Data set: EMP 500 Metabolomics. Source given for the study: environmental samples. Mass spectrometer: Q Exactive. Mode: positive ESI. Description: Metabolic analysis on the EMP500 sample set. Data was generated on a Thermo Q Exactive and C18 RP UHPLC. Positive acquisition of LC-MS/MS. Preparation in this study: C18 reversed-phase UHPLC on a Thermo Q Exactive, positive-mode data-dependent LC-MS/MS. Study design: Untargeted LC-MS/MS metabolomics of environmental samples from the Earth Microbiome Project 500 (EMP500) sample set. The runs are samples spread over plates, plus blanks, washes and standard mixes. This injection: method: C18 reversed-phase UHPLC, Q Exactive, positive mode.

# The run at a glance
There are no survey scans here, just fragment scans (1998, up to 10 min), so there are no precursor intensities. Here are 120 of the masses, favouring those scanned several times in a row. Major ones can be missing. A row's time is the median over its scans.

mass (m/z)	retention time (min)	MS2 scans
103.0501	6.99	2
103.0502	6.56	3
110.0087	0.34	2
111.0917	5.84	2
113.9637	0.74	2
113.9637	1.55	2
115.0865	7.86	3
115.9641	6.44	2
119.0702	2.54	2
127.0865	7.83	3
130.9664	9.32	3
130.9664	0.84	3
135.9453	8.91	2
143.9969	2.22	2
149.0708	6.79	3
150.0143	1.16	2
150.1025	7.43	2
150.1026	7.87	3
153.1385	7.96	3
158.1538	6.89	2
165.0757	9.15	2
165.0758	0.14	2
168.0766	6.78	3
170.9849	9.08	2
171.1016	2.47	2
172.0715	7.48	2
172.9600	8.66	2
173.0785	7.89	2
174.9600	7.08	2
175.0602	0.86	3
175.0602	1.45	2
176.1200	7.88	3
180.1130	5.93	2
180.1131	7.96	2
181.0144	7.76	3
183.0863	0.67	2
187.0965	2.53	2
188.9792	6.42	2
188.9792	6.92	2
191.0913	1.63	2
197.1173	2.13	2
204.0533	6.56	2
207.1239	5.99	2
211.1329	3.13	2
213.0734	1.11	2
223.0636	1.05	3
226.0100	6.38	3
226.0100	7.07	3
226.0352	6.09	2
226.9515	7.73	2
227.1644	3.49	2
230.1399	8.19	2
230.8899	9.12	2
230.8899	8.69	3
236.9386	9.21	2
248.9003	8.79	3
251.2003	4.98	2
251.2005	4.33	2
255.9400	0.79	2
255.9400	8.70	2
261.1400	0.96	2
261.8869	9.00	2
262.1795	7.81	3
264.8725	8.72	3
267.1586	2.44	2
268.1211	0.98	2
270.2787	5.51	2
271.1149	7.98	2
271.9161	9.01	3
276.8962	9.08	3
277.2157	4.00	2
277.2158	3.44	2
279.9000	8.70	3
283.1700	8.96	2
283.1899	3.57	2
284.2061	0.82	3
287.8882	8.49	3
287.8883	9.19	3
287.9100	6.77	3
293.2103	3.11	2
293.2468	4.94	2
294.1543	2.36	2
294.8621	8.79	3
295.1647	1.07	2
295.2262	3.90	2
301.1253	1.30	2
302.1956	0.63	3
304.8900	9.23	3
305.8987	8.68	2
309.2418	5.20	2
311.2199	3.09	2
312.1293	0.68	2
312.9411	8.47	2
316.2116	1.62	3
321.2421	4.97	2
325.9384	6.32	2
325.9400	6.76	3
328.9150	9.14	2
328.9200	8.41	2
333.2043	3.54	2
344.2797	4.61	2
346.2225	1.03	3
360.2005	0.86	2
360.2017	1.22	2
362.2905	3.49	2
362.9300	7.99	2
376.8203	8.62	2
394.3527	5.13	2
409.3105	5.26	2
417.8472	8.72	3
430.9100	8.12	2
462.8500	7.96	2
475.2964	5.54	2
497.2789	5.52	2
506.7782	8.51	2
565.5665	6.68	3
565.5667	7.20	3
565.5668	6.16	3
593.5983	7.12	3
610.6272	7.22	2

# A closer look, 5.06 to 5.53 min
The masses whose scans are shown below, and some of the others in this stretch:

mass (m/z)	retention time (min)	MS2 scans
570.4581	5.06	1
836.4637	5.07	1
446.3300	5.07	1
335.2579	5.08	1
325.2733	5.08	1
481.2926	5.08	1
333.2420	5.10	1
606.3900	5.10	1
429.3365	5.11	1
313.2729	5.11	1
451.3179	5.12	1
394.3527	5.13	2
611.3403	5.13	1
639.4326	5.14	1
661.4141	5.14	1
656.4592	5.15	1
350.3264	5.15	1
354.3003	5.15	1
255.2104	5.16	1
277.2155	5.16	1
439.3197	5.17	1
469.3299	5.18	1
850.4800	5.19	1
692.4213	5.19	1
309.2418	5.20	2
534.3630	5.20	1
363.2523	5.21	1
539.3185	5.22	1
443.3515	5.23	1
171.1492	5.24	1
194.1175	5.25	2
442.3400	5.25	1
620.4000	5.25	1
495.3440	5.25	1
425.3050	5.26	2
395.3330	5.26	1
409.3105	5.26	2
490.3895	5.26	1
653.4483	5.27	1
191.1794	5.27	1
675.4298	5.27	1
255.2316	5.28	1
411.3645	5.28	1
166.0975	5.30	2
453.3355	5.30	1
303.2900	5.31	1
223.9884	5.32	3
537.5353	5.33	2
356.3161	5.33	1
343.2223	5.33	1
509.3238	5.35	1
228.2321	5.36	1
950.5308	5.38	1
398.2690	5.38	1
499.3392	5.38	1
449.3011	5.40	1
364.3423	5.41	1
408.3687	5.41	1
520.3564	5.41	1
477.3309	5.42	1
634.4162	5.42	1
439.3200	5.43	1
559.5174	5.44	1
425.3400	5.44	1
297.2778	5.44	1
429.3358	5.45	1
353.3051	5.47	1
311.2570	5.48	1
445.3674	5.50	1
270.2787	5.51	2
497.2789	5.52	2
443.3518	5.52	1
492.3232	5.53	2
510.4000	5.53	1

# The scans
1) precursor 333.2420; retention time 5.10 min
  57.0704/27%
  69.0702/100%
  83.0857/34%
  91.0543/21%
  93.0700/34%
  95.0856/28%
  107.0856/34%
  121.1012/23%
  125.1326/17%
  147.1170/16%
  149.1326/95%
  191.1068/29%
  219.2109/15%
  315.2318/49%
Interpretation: C21H33O3+; most likely C21H32O3 as [M+H]+. No structure assigned.
Assigned peaks:
  57.0704 = C4H9+
  69.0702 = C5H9+
  83.0857 = C6H11+
  91.0543 = C7H7+
  93.0700 = C7H9+
  95.0856 = C7H11+
  107.0856 = C8H11+
  121.1012 = C9H13+
  125.1326 = C9H17+
  147.1170 = C11H15+
  149.1326 = C11H17+
  191.1068 = C12H15O2+
  219.2109 = C16H27+
  315.2318 = C21H31O2+ (loss of H2O)
Structure candidates for C21H32O3 [M+H]+, most likely first:
  Demethylincisterol A3, CC(C)C(C)C=CC(C)C1CCC2C3=CC(=O)OC3(O)CCC21C 33%
  Camphosterol A, CC(C=CC(C)C1CCC2C3=CC(=O)OC3CCC21C)C(C)CO 12%
  Fusariumin C, CCC(C)C(C)C=CC(C)C1CCC2=C(C(=O)O)C(=O)CCC21C 5%
  Fusosteride A, CC(C)C(C)C=CC(C)C1CCC2=C(CC(=O)O)C(=O)CCC21C 5%
  not listed 45%

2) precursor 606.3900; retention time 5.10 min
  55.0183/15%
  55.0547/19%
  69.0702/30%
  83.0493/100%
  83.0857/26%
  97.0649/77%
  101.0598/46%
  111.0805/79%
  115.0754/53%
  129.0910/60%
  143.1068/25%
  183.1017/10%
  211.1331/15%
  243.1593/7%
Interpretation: Small ions: 83.0857 C6H11+, 83.0493 C5H7O+, 69.0702 C5H9+, 55.0547 C4H7+, 55.0183 C3H3O+. Formula candidates: C34H57NO6P+, score 0.40. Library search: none.

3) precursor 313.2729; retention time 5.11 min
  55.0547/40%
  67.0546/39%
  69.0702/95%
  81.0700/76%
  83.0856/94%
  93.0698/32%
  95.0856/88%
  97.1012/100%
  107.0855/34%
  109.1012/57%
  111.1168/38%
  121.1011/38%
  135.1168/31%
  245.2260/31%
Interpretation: Composition C19H37O3+; not identified further.
Assigned peaks:
  55.0547 = C4H7+
  67.0546 = C5H7+
  69.0702 = C5H9+
  81.0700 = C6H9+
  83.0856 = C6H11+
  93.0698 = C7H9+
  95.0856 = C7H11+
  97.1012 = C7H13+
  107.0855 = C8H11+
  109.1012 = C8H13+
  111.1168 = C8H15+
  121.1011 = C9H13+
  135.1168 = C10H15+
  245.2260 = C18H29+

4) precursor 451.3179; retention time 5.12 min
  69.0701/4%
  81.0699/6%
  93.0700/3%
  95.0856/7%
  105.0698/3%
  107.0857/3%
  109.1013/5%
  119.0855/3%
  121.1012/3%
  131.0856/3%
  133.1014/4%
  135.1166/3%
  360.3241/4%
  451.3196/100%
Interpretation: Composition C30H43O3+; not identified further.
Assigned peaks:
  69.0701 = C5H9+
  81.0699 = C6H9+
  93.0700 = C7H9+
  95.0856 = C7H11+
  105.0698 = C8H9+
  107.0857 = C8H11+
  109.1013 = C8H13+
  119.0855 = C9H11+
  121.1012 = C9H13+
  131.0856 = C10H11+
  133.1014 = C10H13+
  135.1166 = C10H15+
  451.3196 = precursor

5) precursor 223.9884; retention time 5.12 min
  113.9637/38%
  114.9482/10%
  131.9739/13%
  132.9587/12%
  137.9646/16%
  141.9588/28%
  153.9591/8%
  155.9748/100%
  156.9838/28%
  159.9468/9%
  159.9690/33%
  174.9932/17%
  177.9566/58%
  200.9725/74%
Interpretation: Likely inorganic or metal-containing ion.

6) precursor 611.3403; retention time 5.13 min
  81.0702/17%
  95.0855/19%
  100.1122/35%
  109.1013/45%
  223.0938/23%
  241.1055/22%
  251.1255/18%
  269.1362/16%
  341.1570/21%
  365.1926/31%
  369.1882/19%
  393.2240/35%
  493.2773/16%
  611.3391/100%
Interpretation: C30H52NaO11+; most likely C30H52O11 as [M+Na]+. No structure assigned. Another ion of the same compound would help confirm this.
Assigned peaks:
  81.0702 = C6H9+
  95.0855 = C7H11+
  109.1013 = C8H13+
  223.0938 = C10H16NaO4+
  241.1055 = C10H18NaO5+
  251.1255 = C12H20NaO4+
  269.1362 = C12H22NaO5+
  341.1570 = C15H26NaO7+
  365.1926 = C18H30NaO6+
  369.1882 = C17H30NaO7+
  393.2240 = C20H34NaO6+
  611.3391 = precursor

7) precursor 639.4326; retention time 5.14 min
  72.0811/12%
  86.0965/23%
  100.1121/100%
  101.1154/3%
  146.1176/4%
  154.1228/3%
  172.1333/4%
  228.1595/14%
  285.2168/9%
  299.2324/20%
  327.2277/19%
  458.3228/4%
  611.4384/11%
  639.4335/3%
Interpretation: C33H59N4O8+; most likely C33H58N4O8 as [M+H]+. No structure assigned.
Assigned peaks:
  72.0811 = C4H10N+
  86.0965 = C5H12N+
  100.1121 = C6H14N+
  146.1176 = C7H16NO2+
  228.1595 = C12H22NO3+
  285.2168 = C15H29N2O3+
  299.2324 = C16H31N2O3+
  327.2277 = C17H31N2O4+
  458.3228 = C23H44N3O6+
  611.4384 = C32H59N4O7+ (loss of CO)
  639.4335 = precursor

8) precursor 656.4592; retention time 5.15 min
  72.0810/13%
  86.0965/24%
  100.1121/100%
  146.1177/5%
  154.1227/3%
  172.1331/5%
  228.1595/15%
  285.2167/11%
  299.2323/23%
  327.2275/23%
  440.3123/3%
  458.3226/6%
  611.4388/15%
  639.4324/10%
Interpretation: Elutes with scan 7, and the two masses fit one molecule, C33H58N4O8, as [M+H]+ there and [M+NH4]+ here. That would make the ion C33H62N5O8+.
Assigned peaks:
  72.0810 = C4H10N+
  86.0965 = C5H12N+
  100.1121 = C6H14N+
  146.1177 = C7H16NO2+
  172.1331 = C9H18NO2+
  228.1595 = C12H22NO3+
  285.2167 = C15H29N2O3+
  299.2323 = C16H31N2O3+
  327.2275 = C17H31N2O4+
  458.3226 = C23H44N3O6+
  611.4388 = C32H59N4O7+ (loss of CH3NO)
  639.4324 = C33H59N4O8+ (loss of NH3)
Structure candidates for C33H58N4O8 [M+NH4]+, most likely first:
  CC(C)CC1NC(=O)C(C(C)C)NC(=O)CC(C)COC(=O)C(CC(C)C)N(C)C(=O)C(C(C)C)NC(=O)C(C(C)C)OC1=O 16%
  Sporidesmolide-I, CC(C)CC1N=C(O)C(C(C)C)N=C(O)C(C(C)C)OC(=O)C(CC(C)C)N(C)C(=O)C(C(C)C)N=C(O)C(C(C)C)OC1=O 7%
  not listed 77%

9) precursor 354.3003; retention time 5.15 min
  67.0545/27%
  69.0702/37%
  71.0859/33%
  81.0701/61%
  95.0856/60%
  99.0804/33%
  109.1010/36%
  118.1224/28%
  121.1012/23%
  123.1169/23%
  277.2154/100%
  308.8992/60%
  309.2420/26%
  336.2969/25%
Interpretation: Composition C21H40NO3+; not identified further.
Assigned peaks:
  67.0545 = C5H7+
  69.0702 = C5H9+
  71.0859 = C5H11+
  81.0701 = C6H9+
  95.0856 = C7H11+
  99.0804 = C6H11O+
  109.1010 = C8H13+
  121.1012 = C9H13+
  123.1169 = C9H15+
  277.2154 = C18H29O2+
  309.2420 = C19H33O3+ (loss of C2H7N)

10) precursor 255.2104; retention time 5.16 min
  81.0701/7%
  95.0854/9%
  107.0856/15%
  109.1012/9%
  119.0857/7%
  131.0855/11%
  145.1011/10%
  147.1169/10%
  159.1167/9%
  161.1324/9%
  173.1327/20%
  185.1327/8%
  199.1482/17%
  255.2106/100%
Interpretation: Composition C19H27+; not identified further.
Assigned peaks:
  81.0701 = C6H9+
  95.0854 = C7H11+
  107.0856 = C8H11+
  109.1012 = C8H13+
  119.0857 = C9H11+
  131.0855 = C10H11+
  145.1011 = C11H13+
  147.1169 = C11H15+
  159.1167 = C12H15+ (loss of C7H12)
  161.1324 = C12H17+ (loss of C7H10)
  173.1327 = C13H17+ (loss of C6H10)
  185.1327 = C14H17+ (loss of C5H10)
  199.1482 = C15H19+ (loss of C4H8)
  255.2106 = precursor

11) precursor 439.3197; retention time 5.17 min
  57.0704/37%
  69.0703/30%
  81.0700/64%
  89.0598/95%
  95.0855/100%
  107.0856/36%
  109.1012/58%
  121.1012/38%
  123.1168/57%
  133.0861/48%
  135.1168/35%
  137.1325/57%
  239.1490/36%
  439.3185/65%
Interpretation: Composition C29H43O3+; not identified further.
Assigned peaks:
  57.0704 = C4H9+
  69.0703 = C5H9+
  81.0700 = C6H9+
  95.0855 = C7H11+
  107.0856 = C8H11+
  109.1012 = C8H13+
  121.1012 = C9H13+
  123.1168 = C9H15+
  135.1168 = C10H15+
  137.1325 = C10H17+
  439.3185 = precursor

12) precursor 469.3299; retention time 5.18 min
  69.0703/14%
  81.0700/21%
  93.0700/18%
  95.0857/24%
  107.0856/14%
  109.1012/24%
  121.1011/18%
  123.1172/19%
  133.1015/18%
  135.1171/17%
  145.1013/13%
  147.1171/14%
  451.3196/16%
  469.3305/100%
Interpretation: C30H45O4+; most likely C30H44O4 as [M+H]+. No structure assigned.
Assigned peaks:
  69.0703 = C5H9+
  81.0700 = C6H9+
  93.0700 = C7H9+
  95.0857 = C7H11+
  107.0856 = C8H11+
  109.1012 = C8H13+
  121.1011 = C9H13+
  123.1172 = C9H15+
  133.1015 = C10H13+
  135.1171 = C10H15+
  145.1013 = C11H13+
  147.1171 = C11H15+
  451.3196 = C30H43O3+ (loss of H2O)
  469.3305 = precursor

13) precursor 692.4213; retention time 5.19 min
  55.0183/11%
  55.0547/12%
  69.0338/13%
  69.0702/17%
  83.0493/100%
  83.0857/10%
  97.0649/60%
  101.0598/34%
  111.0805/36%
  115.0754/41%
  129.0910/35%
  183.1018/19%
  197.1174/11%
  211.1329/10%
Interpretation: C34H62NO13+; most likely C34H58O13 as [M+NH4]+. No structure assigned.
Assigned peaks:
  55.0183 = C3H3O+
  55.0547 = C4H7+
  69.0338 = C4H5O+
  69.0702 = C5H9+
  83.0493 = C5H7O+
  83.0857 = C6H11+
  97.0649 = C6H9O+
  101.0598 = C5H9O2+
  111.0805 = C7H11O+
  115.0754 = C6H11O2+
  129.0910 = C7H13O2+
  183.1018 = C10H15O3+
  197.1174 = C11H17O3+
  211.1329 = C12H19O3+

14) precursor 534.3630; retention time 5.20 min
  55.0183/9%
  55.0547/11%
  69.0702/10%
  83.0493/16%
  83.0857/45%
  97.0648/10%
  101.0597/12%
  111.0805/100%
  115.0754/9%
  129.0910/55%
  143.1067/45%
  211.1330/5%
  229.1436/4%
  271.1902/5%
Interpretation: Best ion formula, uncertain: C27H52NO9+.
Assigned peaks:
  55.0183 = C3H3O+
  55.0547 = C4H7+
  69.0702 = C5H9+
  83.0493 = C5H7O+
  83.0857 = C6H11+
  97.0648 = C6H9O+
  101.0597 = C5H9O2+
  111.0805 = C7H11O+
  115.0754 = C6H11O2+
  129.0910 = C7H13O2+
  143.1067 = C8H15O2+
  211.1330 = C12H19O3+
  271.1902 = C15H27O4+

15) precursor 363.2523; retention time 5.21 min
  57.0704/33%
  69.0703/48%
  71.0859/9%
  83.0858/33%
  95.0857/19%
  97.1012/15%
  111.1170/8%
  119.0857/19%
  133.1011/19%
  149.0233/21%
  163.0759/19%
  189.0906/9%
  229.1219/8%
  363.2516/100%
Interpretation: C22H35O4+; most likely C22H34O4 as [M+H]+. No structure assigned.
Assigned peaks:
  57.0704 = C4H9+
  69.0703 = C5H9+
  71.0859 = C5H11+
  83.0858 = C6H11+
  95.0857 = C7H11+
  97.1012 = C7H13+
  111.1170 = C8H15+
  119.0857 = C9H11+
  133.1011 = C10H13+
  149.0233 = C8H5O3+
  163.0759 = C10H11O2+
  189.0906 = C12H13O2+
  363.2516 = precursor

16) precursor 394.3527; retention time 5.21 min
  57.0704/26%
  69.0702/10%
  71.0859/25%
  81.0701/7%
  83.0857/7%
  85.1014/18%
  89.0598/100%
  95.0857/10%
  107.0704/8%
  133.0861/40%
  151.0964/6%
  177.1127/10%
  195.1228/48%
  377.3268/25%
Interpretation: C21H48NO5+; most likely C21H44O5 as [M+NH4]+. No structure assigned.
Assigned peaks:
  57.0704 = C4H9+
  69.0702 = C5H9+
  71.0859 = C5H11+
  81.0701 = C6H9+
  83.0857 = C6H11+
  85.1014 = C6H13+
  95.0857 = C7H11+
  107.0704 = C4H11O3+
  151.0964 = C6H15O4+
  195.1228 = C8H19O5+
  377.3268 = C21H45O5+ (loss of NH3)

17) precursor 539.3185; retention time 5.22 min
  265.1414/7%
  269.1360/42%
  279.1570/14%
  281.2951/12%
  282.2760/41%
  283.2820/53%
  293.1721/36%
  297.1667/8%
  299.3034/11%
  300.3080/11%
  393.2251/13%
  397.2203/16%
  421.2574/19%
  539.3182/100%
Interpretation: Best ion formula, uncertain: C27H48NaO9+.
Assigned peaks:
  265.1414 = C13H22NaO4+
  269.1360 = C12H22NaO5+
  279.1570 = C14H24NaO4+
  293.1721 = C15H26NaO4+
  297.1667 = C14H26NaO5+
  393.2251 = C20H34NaO6+
  539.3182 = precursor

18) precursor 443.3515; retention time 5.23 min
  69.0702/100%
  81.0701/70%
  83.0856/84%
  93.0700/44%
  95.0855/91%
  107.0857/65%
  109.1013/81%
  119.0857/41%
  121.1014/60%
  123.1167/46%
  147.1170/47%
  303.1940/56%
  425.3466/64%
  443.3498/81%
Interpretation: C29H47O3+; most likely C29H46O3 as [M+H]+. No structure assigned.
Assigned peaks:
  69.0702 = C5H9+
  81.0701 = C6H9+
  83.0856 = C6H11+
  93.0700 = C7H9+
  95.0855 = C7H11+
  107.0857 = C8H11+
  109.1013 = C8H13+
  119.0857 = C9H11+
  121.1014 = C9H13+
  123.1167 = C9H15+
  147.1170 = C11H15+
  303.1940 = C19H27O3+
  443.3498 = precursor

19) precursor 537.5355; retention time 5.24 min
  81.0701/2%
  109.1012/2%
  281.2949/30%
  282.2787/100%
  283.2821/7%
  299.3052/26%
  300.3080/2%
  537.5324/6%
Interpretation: [M+H]+ of C34H68N2O2; a weak lead is N-[2-(hexadecanoylamino)ethyl]hexadecanamide, CCCCCCCCCCCCCCCC(=O)NCCNC(=O)CCCCCCCCCCCCCCC or something close to it.
Assigned peaks:
  281.2949 = C18H37N2+
  282.2787 = C18H36NO+
  299.3052 = C18H39N2O+
  537.5324 = precursor

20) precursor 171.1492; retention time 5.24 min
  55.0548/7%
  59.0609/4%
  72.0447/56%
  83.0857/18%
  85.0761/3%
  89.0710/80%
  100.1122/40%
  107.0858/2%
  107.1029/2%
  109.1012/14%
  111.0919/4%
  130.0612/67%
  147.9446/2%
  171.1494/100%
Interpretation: C9H19N2O+; most likely C9H18N2O as [M+H]+. No structure assigned.
Assigned peaks:
  55.0548 = C4H7+
  59.0609 = C2H7N2+
  72.0447 = C3H6NO+ (loss of C6H13N)
  83.0857 = C6H11+ (loss of C3H8N2O)
  89.0710 = C3H9N2O+ (loss of C6H10)
  100.1122 = C6H14N+ (loss of C3H5NO)
  109.1012 = C8H13+ (loss of CH6N2O)
  111.0919 = C6H11N2+ (loss of C3H8O)
  171.1494 = precursor

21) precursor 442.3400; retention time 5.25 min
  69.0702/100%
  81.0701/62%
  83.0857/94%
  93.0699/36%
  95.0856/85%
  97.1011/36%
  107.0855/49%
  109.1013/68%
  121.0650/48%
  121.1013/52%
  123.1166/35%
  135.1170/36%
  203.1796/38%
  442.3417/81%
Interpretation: Best ion formula, uncertain: C29H45O3+. The selected precursor is its M+1 isotope peak.

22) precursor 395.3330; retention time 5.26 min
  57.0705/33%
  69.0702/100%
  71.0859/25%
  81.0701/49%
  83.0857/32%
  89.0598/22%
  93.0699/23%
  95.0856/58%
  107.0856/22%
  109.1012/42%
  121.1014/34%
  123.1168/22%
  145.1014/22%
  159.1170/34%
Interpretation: Composition C28H43O+; not identified further.
Assigned peaks:
  57.0705 = C4H9+
  69.0702 = C5H9+
  71.0859 = C5H11+
  81.0701 = C6H9+
  83.0857 = C6H11+
  93.0699 = C7H9+
  95.0856 = C7H11+
  107.0856 = C8H11+
  109.1012 = C8H13+
  121.1014 = C9H13+
  123.1168 = C9H15+
  145.1014 = C11H13+
  159.1170 = C12H15+
Structure candidates, most likely first:
  Cerevisterol, CC(C)C(C)C=CC(C)C1CCC2C3=CC(O)C4(O)CC(O)CCC4(C)C3CCC21C as [M+H-2H2O]+ 11%
  CC(C)=C(C)C=CC(C)C1CCC2C3=CC=C4CC(O)CCC4(C)C3CCC21C as [M+H]+ 10%
  CC(C)=C(C)C=CC(C)C1CCC2C3=CC=C4CCCC(O)C4(C)C3CCC21C as [M+H]+ 8%
  not listed 71%

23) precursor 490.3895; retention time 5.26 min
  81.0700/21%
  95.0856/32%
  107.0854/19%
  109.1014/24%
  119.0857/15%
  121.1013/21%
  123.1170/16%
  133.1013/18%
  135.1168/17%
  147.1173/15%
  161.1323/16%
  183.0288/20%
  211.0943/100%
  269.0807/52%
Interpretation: Best ion formula, uncertain: C30H52NO4+.
Assigned peaks:
  81.0700 = C6H9+
  95.0856 = C7H11+
  107.0854 = C8H11+
  109.1014 = C8H13+
  119.0857 = C9H11+
  121.1013 = C9H13+
  123.1170 = C9H15+
  133.1013 = C10H13+
  135.1168 = C10H15+
  147.1173 = C11H15+
  161.1323 = C12H17+

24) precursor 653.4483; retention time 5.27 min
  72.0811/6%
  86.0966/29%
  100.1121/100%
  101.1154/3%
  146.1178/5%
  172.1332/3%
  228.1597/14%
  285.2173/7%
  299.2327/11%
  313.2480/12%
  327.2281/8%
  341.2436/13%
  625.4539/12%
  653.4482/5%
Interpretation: C34H61N4O8+; most likely C34H60N4O8 as [M+H]+. No structure assigned.
Assigned peaks:
  72.0811 = C4H10N+
  86.0966 = C5H12N+
  100.1121 = C6H14N+
  146.1178 = C7H16NO2+
  228.1597 = C12H22NO3+
  285.2173 = C15H29N2O3+
  299.2327 = C16H31N2O3+
  313.2480 = C17H33N2O3+
  327.2281 = C17H31N2O4+
  341.2436 = C18H33N2O4+
  625.4539 = C33H61N4O7+ (loss of CO)
  653.4482 = precursor
Structure candidates for C34H60N4O8 [M+H]+, most likely first:
  CC(C)CC1NC(=O)C(C(C)C)NC(=O)C(C(C)C)OC(=O)C(CC(C)C)N(C)C(=O)C(C(C)C)NC(=O)C(CC(C)C)OC1=O 10%
  Sporidesmolide II, CCC(C)C1N=C(O)C(C(C)C)OC(=O)C(CC(C)C)N(C)C(=O)C(C(C)C)N=C(O)C(C(C)C)OC(=O)C(CC(C)C)N=C1O 8%
  not listed 82%

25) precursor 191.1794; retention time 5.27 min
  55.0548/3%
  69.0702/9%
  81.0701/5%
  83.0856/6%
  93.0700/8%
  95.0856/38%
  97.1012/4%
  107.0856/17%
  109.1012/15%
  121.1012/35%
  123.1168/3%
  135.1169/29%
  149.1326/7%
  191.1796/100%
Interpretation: Composition C14H23+; not identified further.
Assigned peaks:
  55.0548 = C4H7+
  69.0702 = C5H9+
  81.0701 = C6H9+
  83.0856 = C6H11+
  93.0700 = C7H9+ (loss of C7H14)
  95.0856 = C7H11+ (loss of C7H12)
  97.1012 = C7H13+ (loss of C7H10)
  107.0856 = C8H11+ (loss of C6H12)
  109.1012 = C8H13+ (loss of C6H10)
  121.1012 = C9H13+ (loss of C5H10)
  123.1168 = C9H15+ (loss of C5H8)
  135.1169 = C10H15+ (loss of C4H8)
  149.1326 = C11H17+ (loss of C3H6)
  191.1796 = precursor

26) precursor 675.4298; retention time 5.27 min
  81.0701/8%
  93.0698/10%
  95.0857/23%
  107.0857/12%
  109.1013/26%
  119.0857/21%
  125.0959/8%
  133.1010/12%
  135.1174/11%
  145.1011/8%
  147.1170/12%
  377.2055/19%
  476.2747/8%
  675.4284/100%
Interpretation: Appears at about the same time as scan 24, and together they fit one molecule, C34H60N4O8, as [M+H]+ there and [M+Na]+ here. The ion is then C34H60N4NaO8+.
Assigned peaks:
  81.0701 = C6H9+
  93.0698 = C7H9+
  95.0857 = C7H11+
  107.0857 = C8H11+
  109.1013 = C8H13+
  119.0857 = C9H11+
  125.0959 = C8H13O+
  133.1010 = C10H13+
  135.1174 = C10H15+
  145.1011 = C11H13+
  147.1170 = C11H15+
  675.4284 = precursor

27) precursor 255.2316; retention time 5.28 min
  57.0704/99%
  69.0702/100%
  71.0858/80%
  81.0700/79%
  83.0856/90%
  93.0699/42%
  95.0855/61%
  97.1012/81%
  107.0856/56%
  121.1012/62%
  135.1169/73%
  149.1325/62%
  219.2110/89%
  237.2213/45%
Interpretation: Composition C16H31O2+; not identified further.
Assigned peaks:
  57.0704 = C4H9+
  69.0702 = C5H9+
  71.0858 = C5H11+
  81.0700 = C6H9+
  83.0856 = C6H11+
  93.0699 = C7H9+
  95.0855 = C7H11+
  97.1012 = C7H13+
  107.0856 = C8H11+
  121.1012 = C9H13+
  135.1169 = C10H15+
  219.2110 = C16H27+ (loss of 2 H2O)
  237.2213 = C16H29O+ (loss of H2O)

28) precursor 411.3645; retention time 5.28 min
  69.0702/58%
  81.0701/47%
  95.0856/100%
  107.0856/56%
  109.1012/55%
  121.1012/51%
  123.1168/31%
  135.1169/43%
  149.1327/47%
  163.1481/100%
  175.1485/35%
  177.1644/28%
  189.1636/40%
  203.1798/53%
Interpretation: Composition C29H47O+; not identified further. Class: Prenol lipids.
Assigned peaks:
  69.0702 = C5H9+
  81.0701 = C6H9+
  95.0856 = C7H11+
  107.0856 = C8H11+
  109.1012 = C8H13+
  121.1012 = C9H13+
  123.1168 = C9H15+
  135.1169 = C10H15+
  149.1327 = C11H17+
  163.1481 = C12H19+
  175.1485 = C13H19+
  177.1644 = C13H21+
  189.1636 = C14H21+
  203.1798 = C15H23+

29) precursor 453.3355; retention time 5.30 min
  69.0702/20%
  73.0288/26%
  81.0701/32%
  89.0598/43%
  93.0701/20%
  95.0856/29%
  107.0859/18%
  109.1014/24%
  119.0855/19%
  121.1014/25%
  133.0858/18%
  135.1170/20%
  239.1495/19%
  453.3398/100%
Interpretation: Composition C30H45O3+; not identified further.
Assigned peaks:
  69.0702 = C5H9+
  73.0288 = C3H5O2+
  81.0701 = C6H9+
  93.0701 = C7H9+
  95.0856 = C7H11+
  107.0859 = C8H11+
  109.1014 = C8H13+
  119.0855 = C9H11+
  121.1014 = C9H13+
  135.1170 = C10H15+
  453.3398 = precursor

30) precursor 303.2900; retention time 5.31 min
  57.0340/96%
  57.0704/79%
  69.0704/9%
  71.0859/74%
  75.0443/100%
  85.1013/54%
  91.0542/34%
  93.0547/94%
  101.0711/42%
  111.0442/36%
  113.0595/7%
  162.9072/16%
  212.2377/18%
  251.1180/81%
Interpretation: A weak lead: MG O-15:0, C18H38O3, [M+H]+.
Assigned peaks:
  57.0340 = C3H5O+
  57.0704 = C4H9+
  69.0704 = C5H9+
  71.0859 = C5H11+
  75.0443 = C3H7O2+
  85.1013 = C6H13+
  93.0547 = C3H9O3+

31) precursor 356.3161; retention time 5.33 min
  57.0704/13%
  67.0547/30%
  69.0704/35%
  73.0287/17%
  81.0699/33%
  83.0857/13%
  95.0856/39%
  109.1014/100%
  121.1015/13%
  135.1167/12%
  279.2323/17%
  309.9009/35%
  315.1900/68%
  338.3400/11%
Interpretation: Composition C21H42NO3+; not identified further.
Assigned peaks:
  57.0704 = C4H9+
  67.0547 = C5H7+
  69.0704 = C5H9+
  73.0287 = C3H5O2+
  81.0699 = C6H9+
  83.0857 = C6H11+
  95.0856 = C7H11+
  109.1014 = C8H13+
  121.1015 = C9H13+
  135.1167 = C10H15+
  279.2323 = C18H31O2+

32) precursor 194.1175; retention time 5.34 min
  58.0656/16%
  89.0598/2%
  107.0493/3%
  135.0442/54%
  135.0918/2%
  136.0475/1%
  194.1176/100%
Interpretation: C11H16NO2+; most likely C11H16NO2 as [M]+. No structure assigned.
Assigned peaks:
  58.0656 = C3H8N+
  107.0493 = C7H7O+ (loss of C4H9NO)
  135.0442 = C8H7O2+ (loss of C3H9N)
  194.1176 = precursor
Structure candidates for C11H16NO2 [M]+, most likely first:
  (4-carboxyphenyl)methyl-trimethylazanium, C[N+](C)(C)Cc1ccc(C(=O)O)cc1 57%
  (3-carboxyphenyl)methyl-trimethylazanium, C[N+](C)(C)Cc1cccc(C(=O)O)c1 6%
  not listed 37%

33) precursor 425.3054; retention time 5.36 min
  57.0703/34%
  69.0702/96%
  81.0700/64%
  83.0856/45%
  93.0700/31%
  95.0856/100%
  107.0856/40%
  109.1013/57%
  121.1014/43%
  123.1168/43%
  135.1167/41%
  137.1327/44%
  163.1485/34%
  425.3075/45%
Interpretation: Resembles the [M+H]+ spectrum of Ergosterol peroxide (CC(C)C(C)C=CC(C)C1CCC2C1(C)CCC1C23C=CC2(CC(O)CCC12C)OO3, m/z 429.3363); the precursor differs by -H4. That gives C28H40O3 ([M+H]+). Most simply four fewer hydrogens (two more double bonds or rings), position undetermined. The formula is firmer than the structure.
Assigned peaks:
  57.0703 = C4H9+
  69.0702 = C5H9+
  81.0700 = C6H9+
  83.0856 = C6H11+
  93.0700 = C7H9+
  95.0856 = C7H11+
  107.0856 = C8H11+
  109.1013 = C8H13+
  121.1014 = C9H13+
  123.1168 = C9H15+
  135.1167 = C10H15+
  137.1327 = C10H17+
  163.1485 = C12H19+
  425.3075 = precursor

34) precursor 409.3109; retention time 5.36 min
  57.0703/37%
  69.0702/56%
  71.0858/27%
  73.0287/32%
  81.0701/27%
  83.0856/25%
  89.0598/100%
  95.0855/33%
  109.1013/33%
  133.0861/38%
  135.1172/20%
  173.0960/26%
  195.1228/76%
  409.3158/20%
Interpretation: C28H41O2+; most likely C28H40O2 as [M+H]+. No structure assigned. Class: Steroids and steroid derivatives. This scan alone may not settle the call.
Assigned peaks:
  57.0703 = C4H9+
  69.0702 = C5H9+
  71.0858 = C5H11+
  73.0287 = C3H5O2+
  81.0701 = C6H9+
  83.0856 = C6H11+
  95.0855 = C7H11+
  109.1013 = C8H13+
  135.1172 = C10H15+
  173.0960 = C12H13O+
Structure candidates for C28H40O2 [M+H]+, most likely first:
  25-hydroxyergosta-4,6,8(14),22-tetraen-3-one, CC(C=CC(C)C(C)(C)O)C1CCC2=C3C=CC4=CC(=O)CCC4(C)C3CCC21C 45%
  not listed 55%

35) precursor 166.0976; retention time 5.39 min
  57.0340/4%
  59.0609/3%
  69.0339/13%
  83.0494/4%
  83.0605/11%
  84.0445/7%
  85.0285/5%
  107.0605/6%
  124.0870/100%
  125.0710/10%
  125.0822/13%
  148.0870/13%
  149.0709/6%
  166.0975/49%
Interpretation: C8H12N3O+; most likely C8H11N3O as [M+H]+. No structure assigned.
Assigned peaks:
  69.0339 = C4H5O+ (loss of C4H7N3)
  83.0605 = C4H7N2+ (loss of C4H5NO)
  84.0445 = C4H6NO+ (loss of C4H6N2)
  107.0605 = C6H7N2+ (loss of C2H5NO)
  124.0870 = C6H10N3+ (loss of C2H2O)
  125.0710 = C6H9N2O+ (loss of C2H3N)
  148.0870 = C8H10N3+ (loss of H2O)
  149.0709 = C8H9N2O+ (loss of NH3)
  166.0975 = precursor
Structure candidates for C8H11N3O [M+H]+, most likely first:
  N-(2,5-dimethylpyrimidin-4-yl)acetamide, CC(=O)Nc1nc(C)ncc1C (in silico) 9%
  CC(=O)Nc1cnc(C)nc1C (in silico) 4%
  CC(=O)Nc1nc(C)cnc1C (in silico) 4%
  not listed 83%

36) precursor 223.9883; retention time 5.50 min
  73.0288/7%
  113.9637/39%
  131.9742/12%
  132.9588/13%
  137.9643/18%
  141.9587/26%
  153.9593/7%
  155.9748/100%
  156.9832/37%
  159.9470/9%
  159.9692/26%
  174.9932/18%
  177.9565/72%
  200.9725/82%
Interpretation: Likely inorganic or metal-containing ion.

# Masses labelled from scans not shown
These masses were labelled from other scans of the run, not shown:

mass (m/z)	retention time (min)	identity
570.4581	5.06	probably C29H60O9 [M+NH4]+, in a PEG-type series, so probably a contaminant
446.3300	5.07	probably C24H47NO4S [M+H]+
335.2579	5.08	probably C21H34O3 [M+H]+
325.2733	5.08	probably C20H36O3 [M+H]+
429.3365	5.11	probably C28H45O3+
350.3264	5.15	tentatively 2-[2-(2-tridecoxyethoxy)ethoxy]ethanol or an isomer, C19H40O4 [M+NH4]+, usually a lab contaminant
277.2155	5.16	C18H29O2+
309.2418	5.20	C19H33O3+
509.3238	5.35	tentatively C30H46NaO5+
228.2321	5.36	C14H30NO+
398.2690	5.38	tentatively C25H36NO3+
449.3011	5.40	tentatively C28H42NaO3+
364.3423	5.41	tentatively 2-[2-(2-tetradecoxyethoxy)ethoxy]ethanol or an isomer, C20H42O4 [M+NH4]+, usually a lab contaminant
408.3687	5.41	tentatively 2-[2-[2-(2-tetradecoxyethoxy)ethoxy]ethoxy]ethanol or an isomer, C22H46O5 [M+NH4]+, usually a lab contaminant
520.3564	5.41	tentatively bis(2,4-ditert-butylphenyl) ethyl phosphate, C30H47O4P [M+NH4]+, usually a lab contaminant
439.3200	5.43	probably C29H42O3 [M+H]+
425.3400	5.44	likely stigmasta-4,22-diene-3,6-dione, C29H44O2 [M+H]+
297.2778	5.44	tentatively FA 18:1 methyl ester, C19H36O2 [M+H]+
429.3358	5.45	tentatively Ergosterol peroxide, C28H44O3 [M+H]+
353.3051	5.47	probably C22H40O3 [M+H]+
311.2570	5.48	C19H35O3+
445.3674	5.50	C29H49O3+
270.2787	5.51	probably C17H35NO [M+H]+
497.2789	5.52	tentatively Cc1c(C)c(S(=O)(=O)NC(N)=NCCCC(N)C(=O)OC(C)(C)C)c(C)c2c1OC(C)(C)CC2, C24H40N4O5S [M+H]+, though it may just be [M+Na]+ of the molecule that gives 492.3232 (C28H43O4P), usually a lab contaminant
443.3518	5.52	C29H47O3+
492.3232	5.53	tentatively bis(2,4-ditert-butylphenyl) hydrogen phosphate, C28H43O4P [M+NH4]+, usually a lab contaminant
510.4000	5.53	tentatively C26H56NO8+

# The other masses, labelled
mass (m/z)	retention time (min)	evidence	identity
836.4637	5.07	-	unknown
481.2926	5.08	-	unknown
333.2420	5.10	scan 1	probably C21H32O3 [M+H]+
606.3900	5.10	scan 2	unknown
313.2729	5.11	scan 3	C19H37O3+
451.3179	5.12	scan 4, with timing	probably [M+H-H2O]+ of the molecule that gives 469.3299 (C30H44O4)
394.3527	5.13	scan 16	probably C21H44O5 [M+NH4]+, in a PEG-type series, so probably a contaminant
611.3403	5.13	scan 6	probably C30H52O11 [M+Na]+
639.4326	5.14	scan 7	probably C33H58N4O8 [M+H]+
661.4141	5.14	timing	probably [M+Na]+ of the molecule that gives 639.4326 (C33H58N4O8)
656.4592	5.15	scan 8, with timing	probably [M+NH4]+ of the molecule that gives 639.4326 (C33H58N4O8)
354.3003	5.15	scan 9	C21H40NO3+
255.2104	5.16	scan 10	C19H27+
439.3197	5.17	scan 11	C29H43O3+
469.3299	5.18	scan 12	probably C30H44O4 [M+H]+
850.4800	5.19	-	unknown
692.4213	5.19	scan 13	probably C34H58O13 [M+NH4]+
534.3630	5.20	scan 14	tentatively C27H52NO9+
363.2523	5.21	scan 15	probably C22H34O4 [M+H]+
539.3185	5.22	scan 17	tentatively C27H48NaO9+
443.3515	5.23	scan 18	probably C29H46O3 [M+H]+
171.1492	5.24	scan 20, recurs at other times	probably C9H18N2O [M+H]+ (perhaps background, or a peak's tail)
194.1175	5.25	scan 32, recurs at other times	probably C11H16NO2 [M]+ (perhaps background, or a peak's tail)
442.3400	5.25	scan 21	perhaps an isotope peak of C29H45O3+
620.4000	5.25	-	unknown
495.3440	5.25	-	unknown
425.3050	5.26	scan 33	probably C28H40O3 [M+H]+
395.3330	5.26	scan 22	C28H43O+
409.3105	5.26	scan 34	probably C28H40O2 [M+H]+
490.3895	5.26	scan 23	tentatively C30H52NO4+
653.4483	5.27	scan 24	probably C34H60N4O8 [M+H]+
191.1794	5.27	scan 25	C14H23+
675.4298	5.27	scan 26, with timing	probably [M+Na]+ of the molecule that gives 653.4483 (C34H60N4O8)
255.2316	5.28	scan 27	C16H31O2+
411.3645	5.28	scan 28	C29H47O+
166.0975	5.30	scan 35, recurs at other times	probably C8H11N3O [M+H]+ (perhaps background, or a peak's tail)
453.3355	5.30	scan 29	C30H45O3+
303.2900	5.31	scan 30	tentatively MG O-15:0, C18H38O3 [M+H]+
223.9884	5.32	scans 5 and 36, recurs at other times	probably an inorganic or metal-containing ion (perhaps background, or a peak's tail)
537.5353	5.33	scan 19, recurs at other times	tentatively N-[2-(hexadecanoylamino)ethyl]hexadecanamide or an isomer, C34H68N2O2 [M+H]+, usually a lab contaminant (perhaps background, or a peak's tail)
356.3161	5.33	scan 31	C21H42NO3+
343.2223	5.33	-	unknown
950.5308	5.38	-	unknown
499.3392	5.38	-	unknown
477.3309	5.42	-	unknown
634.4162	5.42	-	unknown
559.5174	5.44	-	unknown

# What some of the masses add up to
- At 5.14 min, 3 masses probably come from one molecule, C33H58N4O8: 639.4326 [M+H]+, 661.4141 [M+Na]+ and 656.4592 [M+NH4]+.
- At 5.18 min, 2 masses probably come from one molecule, C30H44O4: 469.3299 [M+H]+ and 451.3179 [M+H-H2O]+.
- At 5.27 min, 2 masses probably come from one molecule, C34H60N4O8: 653.4483 [M+H]+ and 675.4298 [M+Na]+.